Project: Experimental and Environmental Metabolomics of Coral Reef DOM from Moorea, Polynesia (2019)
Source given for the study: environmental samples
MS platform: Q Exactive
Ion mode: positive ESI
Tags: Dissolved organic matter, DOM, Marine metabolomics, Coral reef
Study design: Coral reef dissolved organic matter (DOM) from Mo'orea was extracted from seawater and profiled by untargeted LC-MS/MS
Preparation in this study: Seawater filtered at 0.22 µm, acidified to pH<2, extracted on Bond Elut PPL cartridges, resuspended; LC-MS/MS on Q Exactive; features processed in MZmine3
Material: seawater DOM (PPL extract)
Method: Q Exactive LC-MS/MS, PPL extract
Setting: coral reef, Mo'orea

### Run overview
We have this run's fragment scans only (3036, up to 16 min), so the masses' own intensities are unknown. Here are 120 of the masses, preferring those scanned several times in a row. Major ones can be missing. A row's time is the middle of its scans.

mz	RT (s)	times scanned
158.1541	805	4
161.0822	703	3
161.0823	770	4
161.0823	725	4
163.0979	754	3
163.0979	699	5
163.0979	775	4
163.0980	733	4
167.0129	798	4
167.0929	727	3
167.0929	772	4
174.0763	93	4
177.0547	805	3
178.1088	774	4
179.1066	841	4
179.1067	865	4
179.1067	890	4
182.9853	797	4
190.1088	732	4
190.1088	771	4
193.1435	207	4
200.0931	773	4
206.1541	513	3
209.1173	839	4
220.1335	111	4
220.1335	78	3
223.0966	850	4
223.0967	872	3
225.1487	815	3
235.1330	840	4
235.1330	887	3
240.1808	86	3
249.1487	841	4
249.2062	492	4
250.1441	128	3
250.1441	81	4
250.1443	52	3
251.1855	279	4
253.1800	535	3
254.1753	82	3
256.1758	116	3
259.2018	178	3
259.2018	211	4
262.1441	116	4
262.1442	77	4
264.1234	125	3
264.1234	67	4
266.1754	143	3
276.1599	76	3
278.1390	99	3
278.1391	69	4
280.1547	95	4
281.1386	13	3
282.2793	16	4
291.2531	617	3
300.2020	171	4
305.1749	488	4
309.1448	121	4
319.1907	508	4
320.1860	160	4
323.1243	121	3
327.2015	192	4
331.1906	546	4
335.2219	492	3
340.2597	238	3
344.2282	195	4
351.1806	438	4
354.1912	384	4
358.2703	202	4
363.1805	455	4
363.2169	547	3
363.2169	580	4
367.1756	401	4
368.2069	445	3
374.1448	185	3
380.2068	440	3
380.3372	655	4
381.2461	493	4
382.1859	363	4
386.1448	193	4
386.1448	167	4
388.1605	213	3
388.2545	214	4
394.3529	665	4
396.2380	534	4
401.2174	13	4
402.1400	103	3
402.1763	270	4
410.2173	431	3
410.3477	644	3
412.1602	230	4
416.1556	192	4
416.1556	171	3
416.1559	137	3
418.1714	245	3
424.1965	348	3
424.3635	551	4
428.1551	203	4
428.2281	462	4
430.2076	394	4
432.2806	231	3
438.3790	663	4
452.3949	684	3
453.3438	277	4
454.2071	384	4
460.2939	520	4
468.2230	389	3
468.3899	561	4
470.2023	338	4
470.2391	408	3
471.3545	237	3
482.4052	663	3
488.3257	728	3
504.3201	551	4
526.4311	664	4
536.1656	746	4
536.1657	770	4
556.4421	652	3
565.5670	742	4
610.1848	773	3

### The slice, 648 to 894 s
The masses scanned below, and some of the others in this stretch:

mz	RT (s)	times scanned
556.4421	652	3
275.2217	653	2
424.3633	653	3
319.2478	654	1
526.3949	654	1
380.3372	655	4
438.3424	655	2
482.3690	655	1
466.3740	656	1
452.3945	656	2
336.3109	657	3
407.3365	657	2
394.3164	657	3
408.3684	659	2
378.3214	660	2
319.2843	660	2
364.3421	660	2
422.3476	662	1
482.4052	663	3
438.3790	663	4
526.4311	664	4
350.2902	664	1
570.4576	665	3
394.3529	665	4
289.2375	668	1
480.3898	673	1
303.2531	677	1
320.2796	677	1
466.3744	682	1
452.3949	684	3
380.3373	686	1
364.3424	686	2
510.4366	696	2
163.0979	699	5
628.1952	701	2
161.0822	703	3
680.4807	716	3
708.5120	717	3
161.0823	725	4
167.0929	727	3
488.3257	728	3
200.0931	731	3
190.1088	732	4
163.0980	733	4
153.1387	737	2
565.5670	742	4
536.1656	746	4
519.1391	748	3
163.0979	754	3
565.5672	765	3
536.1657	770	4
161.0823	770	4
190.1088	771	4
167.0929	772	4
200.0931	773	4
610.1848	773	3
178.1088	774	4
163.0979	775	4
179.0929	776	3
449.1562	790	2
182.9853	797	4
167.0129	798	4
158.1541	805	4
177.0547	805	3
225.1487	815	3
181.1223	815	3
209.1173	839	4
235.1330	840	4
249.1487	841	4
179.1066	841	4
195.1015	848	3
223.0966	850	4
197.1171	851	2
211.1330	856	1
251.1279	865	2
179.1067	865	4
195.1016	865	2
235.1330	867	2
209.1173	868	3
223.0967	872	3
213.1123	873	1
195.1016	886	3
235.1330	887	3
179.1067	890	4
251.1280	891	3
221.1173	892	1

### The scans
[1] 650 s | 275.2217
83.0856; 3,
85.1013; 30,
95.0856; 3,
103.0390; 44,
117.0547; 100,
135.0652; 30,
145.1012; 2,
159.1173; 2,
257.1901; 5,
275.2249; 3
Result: Likely formula C15H30O4 ([M+H]+, ion C15H31O4+).
Assigned peaks:
  m/z 275.2249 C15H31O4+ (precursor)
  m/z 135.0652 C5H11O4+ (loss of C10H20)
  m/z 117.0547 C5H9O3+ (loss of C10H22O)
  m/z 103.0390 C4H7O3+ (loss of C11H24O)
  m/z 85.1013 C6H13+ (loss of C9H18O4)

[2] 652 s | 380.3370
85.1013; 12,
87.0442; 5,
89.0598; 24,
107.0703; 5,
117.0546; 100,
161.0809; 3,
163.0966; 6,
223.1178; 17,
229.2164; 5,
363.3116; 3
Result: Tentatively 3,6,9,12-Tetraoxatetracosan-1-ol, CCCCCCCCCCCCOCCOCCOCCOCCO or a related isomer (C20H42O5, [M+NH4]+).
Assigned peaks:
  m/z 163.0966 C7H15O4+
  m/z 117.0546 C5H9O3+
  m/z 107.0703 C4H11O3+
  m/z 87.0442 C4H7O2+
  m/z 85.1013 C6H13+

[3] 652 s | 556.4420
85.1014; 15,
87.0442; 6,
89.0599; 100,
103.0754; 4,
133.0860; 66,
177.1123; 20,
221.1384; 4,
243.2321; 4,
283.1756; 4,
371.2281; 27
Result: [M+NH4]+ of C28H58O9; probably Octaethylene glycol monododecyl ether, CCCCCCCCCCCCOCCOCCOCCOCCOCCOCCOCCOCCO or a near isomer. Class: Organooxygen compounds.
Assigned peaks:
  m/z 371.2281 C16H35O9+ (loss of C12H27N)
  m/z 243.2321 C15H31O2+
  m/z 177.1123 C8H17O4+
  m/z 133.0860 C6H13O3+
  m/z 89.0599 C4H9O2+
  m/z 87.0442 C4H7O2+
  m/z 85.1014 C6H13+

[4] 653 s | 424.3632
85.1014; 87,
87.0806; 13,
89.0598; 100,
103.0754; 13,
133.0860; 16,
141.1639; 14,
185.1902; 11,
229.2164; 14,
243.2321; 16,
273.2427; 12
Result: [M+NH4]+ of C22H46O6; probably Laureth-5, CCCCCCCCCCCCOCCOCCOCCOCCOCCO or a near isomer. Class: Organooxygen compounds.
Assigned peaks:
  m/z 229.2164 C14H29O2+
  m/z 185.1902 C12H25O+
  m/z 141.1639 C10H21+
  m/z 103.0754 C5H11O2+
  m/z 87.0806 C5H11O+
  m/z 85.1014 C6H13+

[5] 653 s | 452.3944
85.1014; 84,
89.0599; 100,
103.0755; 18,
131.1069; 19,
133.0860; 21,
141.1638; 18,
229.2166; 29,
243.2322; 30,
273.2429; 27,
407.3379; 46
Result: Likely formula C24H50O6 ([M+NH4]+, ion C24H54NO6+).
Assigned peaks:
  m/z 407.3379 C22H47O6+ (loss of C2H7N)
  m/z 243.2322 C15H31O2+
  m/z 229.2166 C14H29O2+
  m/z 141.1638 C10H21+
  m/z 131.1069 C7H15O2+
  m/z 103.0755 C5H11O2+
  m/z 85.1014 C6H13+

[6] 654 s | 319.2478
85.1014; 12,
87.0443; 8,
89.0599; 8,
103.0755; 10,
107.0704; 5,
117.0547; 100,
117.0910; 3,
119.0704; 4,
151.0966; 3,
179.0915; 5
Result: Likely formula C17H34O5 ([M+H]+, ion C17H35O5+).
Assigned peaks:
  m/z 179.0915 C7H15O5+ (loss of C10H20)
  m/z 117.0547 C5H9O3+
  m/z 107.0704 C4H11O3+
  m/z 103.0755 C5H11O2+
  m/z 87.0443 C4H7O2+
  m/z 85.1014 C6H13+
Chance of each structure for C17H34O5 [M+H]+:
  methyl 2-[2-(2-decoxyethoxy)ethoxy]acetate, CCCCCCCCCCOCCOCCOCC(=O)OC, p=0.17
  something else, p=0.83

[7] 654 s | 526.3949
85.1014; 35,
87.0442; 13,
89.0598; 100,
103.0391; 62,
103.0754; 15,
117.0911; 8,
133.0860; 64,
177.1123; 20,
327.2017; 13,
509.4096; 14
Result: Likely formula C26H52O9 ([M+NH4]+, ion C26H56NO9+).
Assigned peaks:
  m/z 327.2017 C14H31O8+ (loss of C12H25NO)
  m/z 177.1123 C8H17O4+
  m/z 133.0860 C6H13O3+
  m/z 117.0911 C6H13O2+
  m/z 103.0754 C5H11O2+
  m/z 103.0391 C4H7O3+
  m/z 89.0598 C4H9O2+
  m/z 87.0442 C4H7O2+
  m/z 85.1014 C6H13+
Chance of each structure for C26H52O9 [M+NH4]+:
  CCCCCCCCCCCCOCCOCCOCCOCCOCCOCCOCC(=O)O, p=0.18
  something else, p=0.82

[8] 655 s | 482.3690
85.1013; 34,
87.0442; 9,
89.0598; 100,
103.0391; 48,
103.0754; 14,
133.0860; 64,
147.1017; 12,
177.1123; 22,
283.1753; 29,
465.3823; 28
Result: Likely formula C24H48O8 ([M+NH4]+, ion C24H52NO8+).
Assigned peaks:
  m/z 283.1753 C12H27O7+ (loss of C12H25NO)
  m/z 177.1123 C8H17O4+
  m/z 147.1017 C7H15O3+
  m/z 133.0860 C6H13O3+
  m/z 103.0754 C5H11O2+
  m/z 103.0391 C4H7O3+
  m/z 89.0598 C4H9O2+
  m/z 87.0442 C4H7O2+
  m/z 85.1013 C6H13+
Chance of each structure for C24H48O8 [M+NH4]+:
  3,6,9,12,15,18-Hexaoxatriacontanoic acid, CCCCCCCCCCCCOCCOCCOCCOCCOCCOCC(=O)O, p=0.24
  something else, p=0.76

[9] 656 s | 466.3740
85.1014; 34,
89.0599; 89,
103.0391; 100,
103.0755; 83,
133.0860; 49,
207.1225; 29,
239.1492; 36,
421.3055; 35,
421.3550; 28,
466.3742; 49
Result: Best ion formula, uncertain: C24H52NO7+.
Assigned peaks:
  m/z 466.3742 C24H52NO7+ (precursor)
  m/z 239.1492 C10H23O6+
  m/z 207.1225 C9H19O5+
  m/z 103.0755 C5H11O2+
  m/z 103.0391 C4H7O3+
  m/z 85.1014 C6H13+
Chance of each structure for C24H48O7 [M+NH4]+:
  CCCCCCCCCCCCCCOCCOCCOCCOCCOCC(=O)O, p=0.31
  something else, p=0.69

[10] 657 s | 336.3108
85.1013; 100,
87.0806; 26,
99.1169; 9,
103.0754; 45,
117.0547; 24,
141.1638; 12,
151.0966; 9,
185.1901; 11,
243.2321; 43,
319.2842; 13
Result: Tentatively Triethylene Glycol Monododecyl Ether, CCCCCCCCCCCCOCCOCCOCCO or a related isomer (C18H38O4, [M+NH4]+). Class: Organooxygen compounds.
Assigned peaks:
  m/z 319.2842 C18H39O4+ (loss of NH3)
  m/z 243.2321 C15H31O2+
  m/z 151.0966 C6H15O4+ (loss of C12H27N)
  m/z 141.1638 C10H21+
  m/z 117.0547 C5H9O3+
  m/z 103.0754 C5H11O2+
  m/z 99.1169 C7H15+
  m/z 87.0806 C5H11O+
  m/z 85.1013 C6H13+

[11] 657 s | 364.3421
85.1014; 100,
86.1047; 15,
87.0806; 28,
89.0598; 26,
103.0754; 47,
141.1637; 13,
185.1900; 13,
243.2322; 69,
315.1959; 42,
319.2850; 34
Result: Best ion formula, uncertain: C20H46NO4+.
Assigned peaks:
  m/z 319.2850 C18H39O4+ (loss of C2H7N)
  m/z 185.1900 C12H25O+
  m/z 141.1637 C10H21+
  m/z 103.0754 C5H11O2+
  m/z 87.0806 C5H11O+
  m/z 85.1014 C6H13+

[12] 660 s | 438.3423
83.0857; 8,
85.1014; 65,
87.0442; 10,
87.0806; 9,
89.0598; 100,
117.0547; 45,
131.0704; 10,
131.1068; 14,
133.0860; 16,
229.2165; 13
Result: Best ion formula, uncertain: C22H48NO7+.
Assigned peaks:
  m/z 229.2165 C14H29O2+
  m/z 133.0860 C6H13O3+
  m/z 131.1068 C7H15O2+
  m/z 131.0704 C6H11O3+
  m/z 117.0547 C5H9O3+
  m/z 89.0598 C4H9O2+
  m/z 87.0806 C5H11O+
  m/z 87.0442 C4H7O2+
  m/z 85.1014 C6H13+
  m/z 83.0857 C6H11+

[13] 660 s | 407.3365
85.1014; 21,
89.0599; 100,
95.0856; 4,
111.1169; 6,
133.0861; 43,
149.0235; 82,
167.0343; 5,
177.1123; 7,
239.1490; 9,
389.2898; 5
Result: Elutes with scan 4, and the two masses fit one molecule, C22H46O6, as [M+NH4]+ there and [M+H]+ here. Tentatively Laureth-5, CCCCCCCCCCCCOCCOCCOCCOCCOCCO or a related isomer (C22H46O6, [M+H]+). Class: Organooxygen compounds.
Assigned peaks:
  m/z 239.1490 C10H23O6+ (loss of C12H24)
  m/z 111.1169 C8H15+
  m/z 95.0856 C7H11+
  m/z 85.1014 C6H13+
Chance of each structure for C22H46O6 [M+H]+:
  Laureth-5, CCCCCCCCCCCCOCCOCCOCCOCCOCCO, p=0.28
  CCCCCCCCC(C)CCOCCOCCOCCOCCOCCO, p=0.04
  something else, p=0.68

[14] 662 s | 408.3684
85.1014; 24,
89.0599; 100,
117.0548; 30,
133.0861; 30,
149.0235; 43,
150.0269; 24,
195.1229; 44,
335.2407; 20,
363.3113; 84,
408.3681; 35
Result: Tentatively 2-[2-[2-(2-tetradecoxyethoxy)ethoxy]ethoxy]ethanol, CCCCCCCCCCCCCCOCCOCCOCCOCCO or a related isomer (C22H46O5, [M+NH4]+).
Assigned peaks:
  m/z 408.3681 C22H50NO5+ (precursor)
  m/z 363.3113 C20H43O5+ (loss of C2H7N)
  m/z 195.1229 C8H19O5+
  m/z 117.0548 C5H9O3+
  m/z 85.1014 C6H13+
Chance of each structure for C22H46O5 [M+NH4]+:
  2-[2-[2-(2-tetradecoxyethoxy)ethoxy]ethoxy]ethanol, CCCCCCCCCCCCCCOCCOCCOCCOCCO, p=0.30
  something else, p=0.70

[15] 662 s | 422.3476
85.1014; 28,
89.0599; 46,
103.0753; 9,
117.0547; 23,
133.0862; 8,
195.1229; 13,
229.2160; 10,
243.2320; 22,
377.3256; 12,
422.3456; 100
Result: Best ion formula, uncertain: C22H48NO6+.
Assigned peaks:
  m/z 422.3456 C22H48NO6+ (precursor)
  m/z 377.3256 C21H45O5+ (loss of CH3NO)
  m/z 243.2320 C15H31O2+ (loss of C7H17NO4)
  m/z 229.2160 C14H29O2+ (loss of C8H19NO4)
  m/z 195.1229 C8H19O5+
  m/z 117.0547 C5H9O3+
  m/z 103.0753 C5H11O2+
  m/z 85.1014 C6H13+

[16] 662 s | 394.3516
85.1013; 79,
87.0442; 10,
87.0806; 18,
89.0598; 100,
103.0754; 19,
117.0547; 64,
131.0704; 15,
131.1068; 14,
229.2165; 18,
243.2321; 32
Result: Likely formula C21H44O5 ([M+NH4]+, ion C21H48NO5+). Class: Organooxygen compounds.
Assigned peaks:
  m/z 131.1068 C7H15O2+
  m/z 131.0704 C6H11O3+
  m/z 117.0547 C5H9O3+
  m/z 103.0754 C5H11O2+
  m/z 87.0806 C5H11O+
  m/z 87.0442 C4H7O2+
  m/z 85.1013 C6H13+
Chance of each structure for C21H44O5 [M+NH4]+:
  CCCCCCCCCCOCCOCC(C)OCC(C)OCC(C)O (in silico), p=0.10
  something else, p=0.90

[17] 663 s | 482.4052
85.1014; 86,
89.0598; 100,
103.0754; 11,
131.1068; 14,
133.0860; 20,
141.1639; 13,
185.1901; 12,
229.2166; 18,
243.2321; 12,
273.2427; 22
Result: Tentatively CCCCCCCCCCCCCOCCOCCOCCOCCOCCOCCO or a related isomer (C25H52O7, [M+NH4]+). Class: Organooxygen compounds.
Assigned peaks:
  m/z 243.2321 C15H31O2+
  m/z 229.2166 C14H29O2+
  m/z 185.1901 C12H25O+
  m/z 141.1639 C10H21+
  m/z 131.1068 C7H15O2+
  m/z 103.0754 C5H11O2+
  m/z 85.1014 C6H13+

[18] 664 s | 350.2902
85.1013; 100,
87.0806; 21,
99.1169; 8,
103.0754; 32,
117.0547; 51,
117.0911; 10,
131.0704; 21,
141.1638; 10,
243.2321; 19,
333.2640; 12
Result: Likely formula C18H36O5 ([M+NH4]+, ion C18H40NO5+).
Assigned peaks:
  m/z 333.2640 C18H37O5+ (loss of NH3)
  m/z 243.2321 C15H31O2+ (loss of C3H9NO3)
  m/z 141.1638 C10H21+
  m/z 131.0704 C6H11O3+
  m/z 117.0911 C6H13O2+
  m/z 117.0547 C5H9O3+
  m/z 103.0754 C5H11O2+
  m/z 99.1169 C7H15+
  m/z 87.0806 C5H11O+
  m/z 85.1013 C6H13+

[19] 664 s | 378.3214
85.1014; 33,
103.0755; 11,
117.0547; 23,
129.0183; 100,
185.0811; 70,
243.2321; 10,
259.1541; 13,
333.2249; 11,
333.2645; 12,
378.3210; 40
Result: Best ion formula, uncertain: C20H44NO5+.

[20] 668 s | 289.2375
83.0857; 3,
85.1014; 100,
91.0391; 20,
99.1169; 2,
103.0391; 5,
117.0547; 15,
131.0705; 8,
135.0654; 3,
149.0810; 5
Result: Likely formula C16H32O4 ([M+H]+, ion C16H33O4+).
Assigned peaks:
  m/z 149.0810 C6H13O4+ (loss of C10H20)
  m/z 131.0705 C6H11O3+ (loss of C10H22O)
  m/z 117.0547 C5H9O3+ (loss of C11H24O)
  m/z 103.0391 C4H7O3+ (loss of C12H26O)
  m/z 91.0391 C3H7O3+ (loss of C13H26O)
  m/z 85.1014 C6H13+

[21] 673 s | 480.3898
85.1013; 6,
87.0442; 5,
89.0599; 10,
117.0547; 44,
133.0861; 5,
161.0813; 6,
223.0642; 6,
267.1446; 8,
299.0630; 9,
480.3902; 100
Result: Best ion formula, uncertain: C25H54NO7+. Another ion of the same compound would help confirm this.
Assigned peaks:
  m/z 480.3902 C25H54NO7+ (precursor)
  m/z 267.1446 C11H23O7+
  m/z 161.0813 C7H13O4+
  m/z 117.0547 C5H9O3+
  m/z 87.0442 C4H7O2+
  m/z 85.1013 C6H13+

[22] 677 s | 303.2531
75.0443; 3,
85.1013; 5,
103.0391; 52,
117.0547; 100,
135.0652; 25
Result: Likely formula C17H34O4 ([M+H]+, ion C17H35O4+).
Assigned peaks:
  m/z 135.0652 C5H11O4+ (loss of C12H24)
  m/z 117.0547 C5H9O3+ (loss of C12H26O)
  m/z 103.0391 C4H7O3+
  m/z 85.1013 C6H13+

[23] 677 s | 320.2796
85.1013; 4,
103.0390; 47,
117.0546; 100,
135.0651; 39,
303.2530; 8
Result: Elutes with scan 22, and the two masses fit one molecule, C17H34O4, as [M+H]+ there and [M+NH4]+ here. Tentatively methyl 2-(2-dodecoxyethoxy)acetate, CCCCCCCCCCCCOCCOCC(=O)OC or a related isomer (C17H34O4, [M+NH4]+).
Assigned peaks:
  m/z 303.2530 C17H35O4+ (loss of NH3)
  m/z 135.0651 C5H11O4+ (loss of C12H27N)
  m/z 117.0546 C5H9O3+
  m/z 103.0390 C4H7O3+
  m/z 85.1013 C6H13+
Chance of each structure for C17H34O4 [M+NH4]+:
  methyl 2-(2-dodecoxyethoxy)acetate, CCCCCCCCCCCCOCCOCC(=O)OC, p=0.42
  something else, p=0.58

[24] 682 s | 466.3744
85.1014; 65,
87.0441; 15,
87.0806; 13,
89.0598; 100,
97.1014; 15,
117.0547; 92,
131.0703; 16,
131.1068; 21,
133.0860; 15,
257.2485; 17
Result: Tentatively CCCCCCCCCCCCCOCCOCCOCCOCCOCC(=O)OC or a related isomer (C24H48O7, [M+NH4]+).
Assigned peaks:
  m/z 257.2485 C16H33O2+
  m/z 131.1068 C7H15O2+
  m/z 131.0703 C6H11O3+
  m/z 117.0547 C5H9O3+
  m/z 97.1014 C7H13+
  m/z 87.0806 C5H11O+
  m/z 87.0441 C4H7O2+
  m/z 85.1014 C6H13+
Chance of each structure for C24H48O7 [M+NH4]+:
  CCCCCCCCCCCCCOCCOCCOCCOCCOCC(=O)OC, p=0.29
  something else, p=0.71

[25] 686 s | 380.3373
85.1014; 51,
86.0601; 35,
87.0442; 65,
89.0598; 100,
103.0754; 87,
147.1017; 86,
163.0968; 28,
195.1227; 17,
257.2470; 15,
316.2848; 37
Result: Composition C20H46NO5+; not identified further. Class: Organooxygen compounds.
Assigned peaks:
  m/z 316.2848 C18H38NO3+
  m/z 195.1227 C8H19O5+ (loss of C12H27N)
  m/z 163.0968 C7H15O4+
  m/z 147.1017 C7H15O3+
  m/z 103.0754 C5H11O2+
  m/z 87.0442 C4H7O2+
  m/z 85.1014 C6H13+

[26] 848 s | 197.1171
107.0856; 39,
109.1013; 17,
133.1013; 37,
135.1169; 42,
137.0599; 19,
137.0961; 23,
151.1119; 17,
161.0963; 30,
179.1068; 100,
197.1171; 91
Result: Neutral formula C11H16O3 ([M+H]+); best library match Loliolide, SMILES CC1(C)CC(O)CC2(C)OC(=O)C=C12.
Assigned peaks:
  m/z 197.1171 C11H17O3+ (precursor)
  m/z 179.1068 C11H15O2+ (loss of H2O)
  m/z 161.0963 C11H13O+ (loss of 2 H2O)
  m/z 151.1119 C10H15O+ (loss of CH2O2)
  m/z 137.0961 C9H13O+ (loss of C2H4O2)
  m/z 137.0599 C8H9O2+ (loss of C3H8O)
  m/z 135.1169 C10H15+ (loss of CH2O3)
  m/z 133.1013 C10H13+ (loss of CH2O2 + H2O)
  m/z 109.1013 C8H13+ (loss of C3H4O3)
  m/z 107.0856 C8H11+ (loss of C3H6O3)

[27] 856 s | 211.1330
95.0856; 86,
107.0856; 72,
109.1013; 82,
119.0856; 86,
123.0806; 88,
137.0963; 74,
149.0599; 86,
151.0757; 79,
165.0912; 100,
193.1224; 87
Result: Likely formula C12H18O3 ([M+H]+, ion C12H19O3+).
Assigned peaks:
  m/z 193.1224 C12H17O2+ (loss of H2O)
  m/z 165.0912 C10H13O2+ (loss of C2H6O)
  m/z 151.0757 C9H11O2+ (loss of C3H8O)
  m/z 149.0599 C9H9O2+
  m/z 137.0963 C9H13O+ (loss of C3H6O2)
  m/z 123.0806 C8H11O+ (loss of C4H8O2)
  m/z 119.0856 C9H11+ (loss of C3H8O3)
  m/z 109.1013 C8H13+ (loss of C4H6O3)
  m/z 107.0856 C8H11+ (loss of C4H8O3)
  m/z 95.0856 C7H11+ (loss of C5H8O3)

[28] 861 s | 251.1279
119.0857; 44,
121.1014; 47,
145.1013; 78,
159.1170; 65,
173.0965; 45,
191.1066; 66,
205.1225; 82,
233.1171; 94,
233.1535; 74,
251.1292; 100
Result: Likely formula C14H18O4 ([M+H]+, ion C14H19O4+).
Assigned peaks:
  m/z 251.1292 C14H19O4+ (precursor)
  m/z 233.1171 C14H17O3+ (loss of H2O)
  m/z 205.1225 C13H17O2+ (loss of CH2O2)
  m/z 191.1066 C12H15O2+ (loss of C2H4O2)
  m/z 173.0965 C12H13O+ (loss of C2H6O3)
  m/z 159.1170 C12H15+ (loss of C2H4O4)
  m/z 145.1013 C11H13+ (loss of C3H6O4)
  m/z 121.1014 C9H13+ (loss of C5H6O4)
  m/z 119.0857 C9H11+ (loss of C5H8O4)

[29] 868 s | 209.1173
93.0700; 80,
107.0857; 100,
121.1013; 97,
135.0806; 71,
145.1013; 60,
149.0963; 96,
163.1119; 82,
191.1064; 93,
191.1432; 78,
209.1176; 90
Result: Composition C12H17O3+; not identified further.
Assigned peaks:
  m/z 209.1176 C12H17O3+ (precursor)
  m/z 191.1064 C12H15O2+ (loss of H2O)
  m/z 163.1119 C11H15O+ (loss of CH2O2)
  m/z 149.0963 C10H13O+ (loss of C2H4O2)
  m/z 145.1013 C11H13+ (loss of CH2O2 + H2O)
  m/z 135.0806 C9H11O+ (loss of C3H6O2)
  m/z 121.1013 C9H13+ (loss of C3H4O3)
  m/z 107.0857 C8H11+ (loss of C4H6O3)
  m/z 93.0700 C7H9+ (loss of C5H8O3)

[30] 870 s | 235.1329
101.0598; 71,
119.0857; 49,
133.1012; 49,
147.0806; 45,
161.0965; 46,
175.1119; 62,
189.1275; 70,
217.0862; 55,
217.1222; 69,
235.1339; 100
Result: Composition C14H19O3+; not identified further.
Assigned peaks:
  m/z 235.1339 C14H19O3+ (precursor)
  m/z 217.1222 C14H17O2+ (loss of H2O)
  m/z 189.1275 C13H17O+ (loss of CH2O2)
  m/z 175.1119 C12H15O+ (loss of C2H4O2)
  m/z 161.0965 C11H13O+ (loss of C3H6O2)
  m/z 147.0806 C10H11O+ (loss of C4H8O2)
  m/z 133.1012 C10H13+ (loss of C4H6O3)
  m/z 119.0857 C9H11+ (loss of C5H8O3)
  m/z 101.0598 C5H9O2+ (loss of C9H10O)

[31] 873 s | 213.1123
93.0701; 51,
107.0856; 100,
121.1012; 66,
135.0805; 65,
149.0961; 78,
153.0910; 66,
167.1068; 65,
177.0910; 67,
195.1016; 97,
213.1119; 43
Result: Composition C11H17O4+; not identified further.
Assigned peaks:
  m/z 213.1119 C11H17O4+ (precursor)
  m/z 195.1016 C11H15O3+ (loss of H2O)
  m/z 177.0910 C11H13O2+ (loss of 2 H2O)
  m/z 167.1068 C10H15O2+ (loss of CH2O2)
  m/z 153.0910 C9H13O2+ (loss of C2H4O2)
  m/z 149.0961 C10H13O+ (loss of CH2O2 + H2O)
  m/z 135.0805 C9H11O+ (loss of C2H6O3)
  m/z 121.1012 C9H13+ (loss of C2H4O4)
  m/z 107.0856 C8H11+ (loss of C3H6O4)
  m/z 93.0701 C7H9+ (loss of C4H8O4)

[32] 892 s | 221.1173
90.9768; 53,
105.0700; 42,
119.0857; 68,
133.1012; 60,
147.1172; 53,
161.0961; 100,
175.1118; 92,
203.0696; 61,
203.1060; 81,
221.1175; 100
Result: Composition C13H17O3+; not identified further.
Assigned peaks:
  m/z 221.1175 C13H17O3+ (precursor)
  m/z 203.1060 C13H15O2+ (loss of H2O)
  m/z 175.1118 C12H15O+ (loss of CH2O2)
  m/z 161.0961 C11H13O+ (loss of C2H4O2)
  m/z 147.1172 C11H15+ (loss of C2H2O3)
  m/z 133.1012 C10H13+ (loss of C3H4O3)
  m/z 119.0857 C9H11+ (loss of C4H6O3)
  m/z 105.0700 C8H9+ (loss of C5H8O3)

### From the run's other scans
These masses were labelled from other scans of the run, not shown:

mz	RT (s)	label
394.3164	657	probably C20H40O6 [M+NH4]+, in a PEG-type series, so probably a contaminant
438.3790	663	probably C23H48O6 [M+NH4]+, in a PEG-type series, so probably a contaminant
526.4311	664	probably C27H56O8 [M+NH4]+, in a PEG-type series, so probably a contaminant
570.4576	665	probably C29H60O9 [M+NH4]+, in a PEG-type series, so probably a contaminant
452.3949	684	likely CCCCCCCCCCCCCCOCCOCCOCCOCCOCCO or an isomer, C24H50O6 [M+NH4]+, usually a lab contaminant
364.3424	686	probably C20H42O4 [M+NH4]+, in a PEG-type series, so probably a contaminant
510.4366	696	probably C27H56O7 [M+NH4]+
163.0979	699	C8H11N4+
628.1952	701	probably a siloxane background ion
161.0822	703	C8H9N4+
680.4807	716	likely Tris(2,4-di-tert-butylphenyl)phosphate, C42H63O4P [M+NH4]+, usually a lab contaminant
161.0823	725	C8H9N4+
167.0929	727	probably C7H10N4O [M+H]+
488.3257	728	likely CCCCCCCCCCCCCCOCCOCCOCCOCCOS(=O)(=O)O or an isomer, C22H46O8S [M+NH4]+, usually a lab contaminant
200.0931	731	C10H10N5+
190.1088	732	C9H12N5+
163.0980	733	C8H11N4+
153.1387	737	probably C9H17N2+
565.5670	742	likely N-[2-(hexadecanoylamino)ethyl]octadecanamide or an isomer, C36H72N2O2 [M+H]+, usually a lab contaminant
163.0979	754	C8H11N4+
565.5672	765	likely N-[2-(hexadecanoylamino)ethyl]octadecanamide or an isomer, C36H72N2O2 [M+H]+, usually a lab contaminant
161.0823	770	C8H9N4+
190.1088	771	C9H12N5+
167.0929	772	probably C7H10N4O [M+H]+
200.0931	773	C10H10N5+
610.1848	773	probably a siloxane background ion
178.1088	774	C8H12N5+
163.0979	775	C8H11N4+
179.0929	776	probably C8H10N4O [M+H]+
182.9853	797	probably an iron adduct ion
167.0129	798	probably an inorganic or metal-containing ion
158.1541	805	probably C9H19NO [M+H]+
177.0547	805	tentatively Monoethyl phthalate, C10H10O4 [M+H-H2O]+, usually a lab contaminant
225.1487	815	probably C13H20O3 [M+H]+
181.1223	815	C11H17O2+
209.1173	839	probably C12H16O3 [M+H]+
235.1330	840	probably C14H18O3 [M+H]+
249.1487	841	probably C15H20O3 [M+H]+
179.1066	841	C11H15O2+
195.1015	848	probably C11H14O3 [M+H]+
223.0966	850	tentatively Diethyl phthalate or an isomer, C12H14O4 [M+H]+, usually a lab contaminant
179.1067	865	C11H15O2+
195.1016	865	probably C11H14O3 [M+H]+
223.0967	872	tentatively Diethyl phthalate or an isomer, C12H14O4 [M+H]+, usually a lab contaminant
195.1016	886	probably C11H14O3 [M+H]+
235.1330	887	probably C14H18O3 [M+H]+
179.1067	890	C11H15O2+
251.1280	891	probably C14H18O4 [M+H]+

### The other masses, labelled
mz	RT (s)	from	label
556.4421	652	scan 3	likely Octaethylene glycol monododecyl ether or an isomer, C28H58O9 [M+NH4]+, usually a lab contaminant
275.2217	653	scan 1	probably C15H30O4 [M+H]+
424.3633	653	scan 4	likely Laureth-5 or an isomer, C22H46O6 [M+NH4]+, usually a lab contaminant
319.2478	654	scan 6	probably C17H34O5 [M+H]+
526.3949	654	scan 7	probably C26H52O9 [M+NH4]+, in a PEG-type series, so probably a contaminant
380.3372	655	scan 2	tentatively 3,6,9,12-Tetraoxatetracosan-1-ol or an isomer, C20H42O5 [M+NH4]+, usually a lab contaminant
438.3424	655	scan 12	tentatively C22H48NO7+, in a PEG-type series, so probably a contaminant
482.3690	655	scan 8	probably C24H48O8 [M+NH4]+, in a PEG-type series, so probably a contaminant
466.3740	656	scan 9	tentatively C24H52NO7+
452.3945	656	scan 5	probably C24H50O6 [M+NH4]+, in a PEG-type series, so probably a contaminant
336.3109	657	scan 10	tentatively Triethylene Glycol Monododecyl Ether or an isomer, C18H38O4 [M+NH4]+, usually a lab contaminant
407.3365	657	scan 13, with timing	probably [M+H]+ of the molecule that gives 424.3633 (likely Laureth-5 or an isomer), usually a lab contaminant
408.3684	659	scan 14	tentatively 2-[2-[2-(2-tetradecoxyethoxy)ethoxy]ethoxy]ethanol or an isomer, C22H46O5 [M+NH4]+, usually a lab contaminant
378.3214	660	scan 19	tentatively C20H44NO5+
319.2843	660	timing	probably [M+H]+ of the molecule that gives 336.3109 (tentatively Triethylene Glycol Monododecyl Ether or an isomer), usually a lab contaminant
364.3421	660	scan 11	tentatively C20H46NO4+, in a PEG-type series, so probably a contaminant
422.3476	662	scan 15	tentatively C22H48NO6+
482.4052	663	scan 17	tentatively CCCCCCCCCCCCCOCCOCCOCCOCCOCCOCCO or an isomer, C25H52O7 [M+NH4]+, usually a lab contaminant
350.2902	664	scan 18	probably C18H36O5 [M+NH4]+, in a PEG-type series, so probably a contaminant
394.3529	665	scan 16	probably C21H44O5 [M+NH4]+, in a PEG-type series, so probably a contaminant
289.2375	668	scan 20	probably C16H32O4 [M+H]+
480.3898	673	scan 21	tentatively C25H54NO7+
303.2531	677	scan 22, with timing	probably [M+H]+ of the molecule that gives 320.2796 (tentatively methyl 2-(2-dodecoxyethoxy)acetate or an isomer), usually a lab contaminant
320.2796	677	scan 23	tentatively methyl 2-(2-dodecoxyethoxy)acetate or an isomer, C17H34O4 [M+NH4]+, usually a lab contaminant
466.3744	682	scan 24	tentatively CCCCCCCCCCCCCOCCOCCOCCOCCOCC(=O)OC or an isomer, C24H48O7 [M+NH4]+, usually a lab contaminant
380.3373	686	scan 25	C20H46NO5+, in a PEG-type series, so probably a contaminant
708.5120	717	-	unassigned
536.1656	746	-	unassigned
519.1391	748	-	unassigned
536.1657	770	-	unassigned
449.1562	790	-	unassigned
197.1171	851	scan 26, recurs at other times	putatively Loliolide, C11H16O3 [M+H]+ (perhaps background, or a peak's tail)
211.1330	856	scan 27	probably C12H18O3 [M+H]+
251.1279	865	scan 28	probably C14H18O4 [M+H]+
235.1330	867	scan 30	C14H19O3+
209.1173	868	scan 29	C12H17O3+
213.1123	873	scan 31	C11H17O4+
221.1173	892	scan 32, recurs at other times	C13H17O3+ (perhaps background, or a peak's tail)

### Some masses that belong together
- At 653 s, 2 masses probably come from one molecule, likely Laureth-5 or an isomer (C22H46O6), usually a lab contaminant: 424.3633 [M+NH4]+ and 407.3365 [M+H]+.
- At 657 s, 2 masses probably come from one molecule, tentatively Triethylene Glycol Monododecyl Ether or an isomer (C18H38O4), usually a lab contaminant: 336.3109 [M+NH4]+ and 319.2843 [M+H]+.
- At 677 s, 2 masses probably come from one molecule, tentatively methyl 2-(2-dodecoxyethoxy)acetate or an isomer (C17H34O4), usually a lab contaminant: 320.2796 [M+NH4]+ and 303.2531 [M+H]+.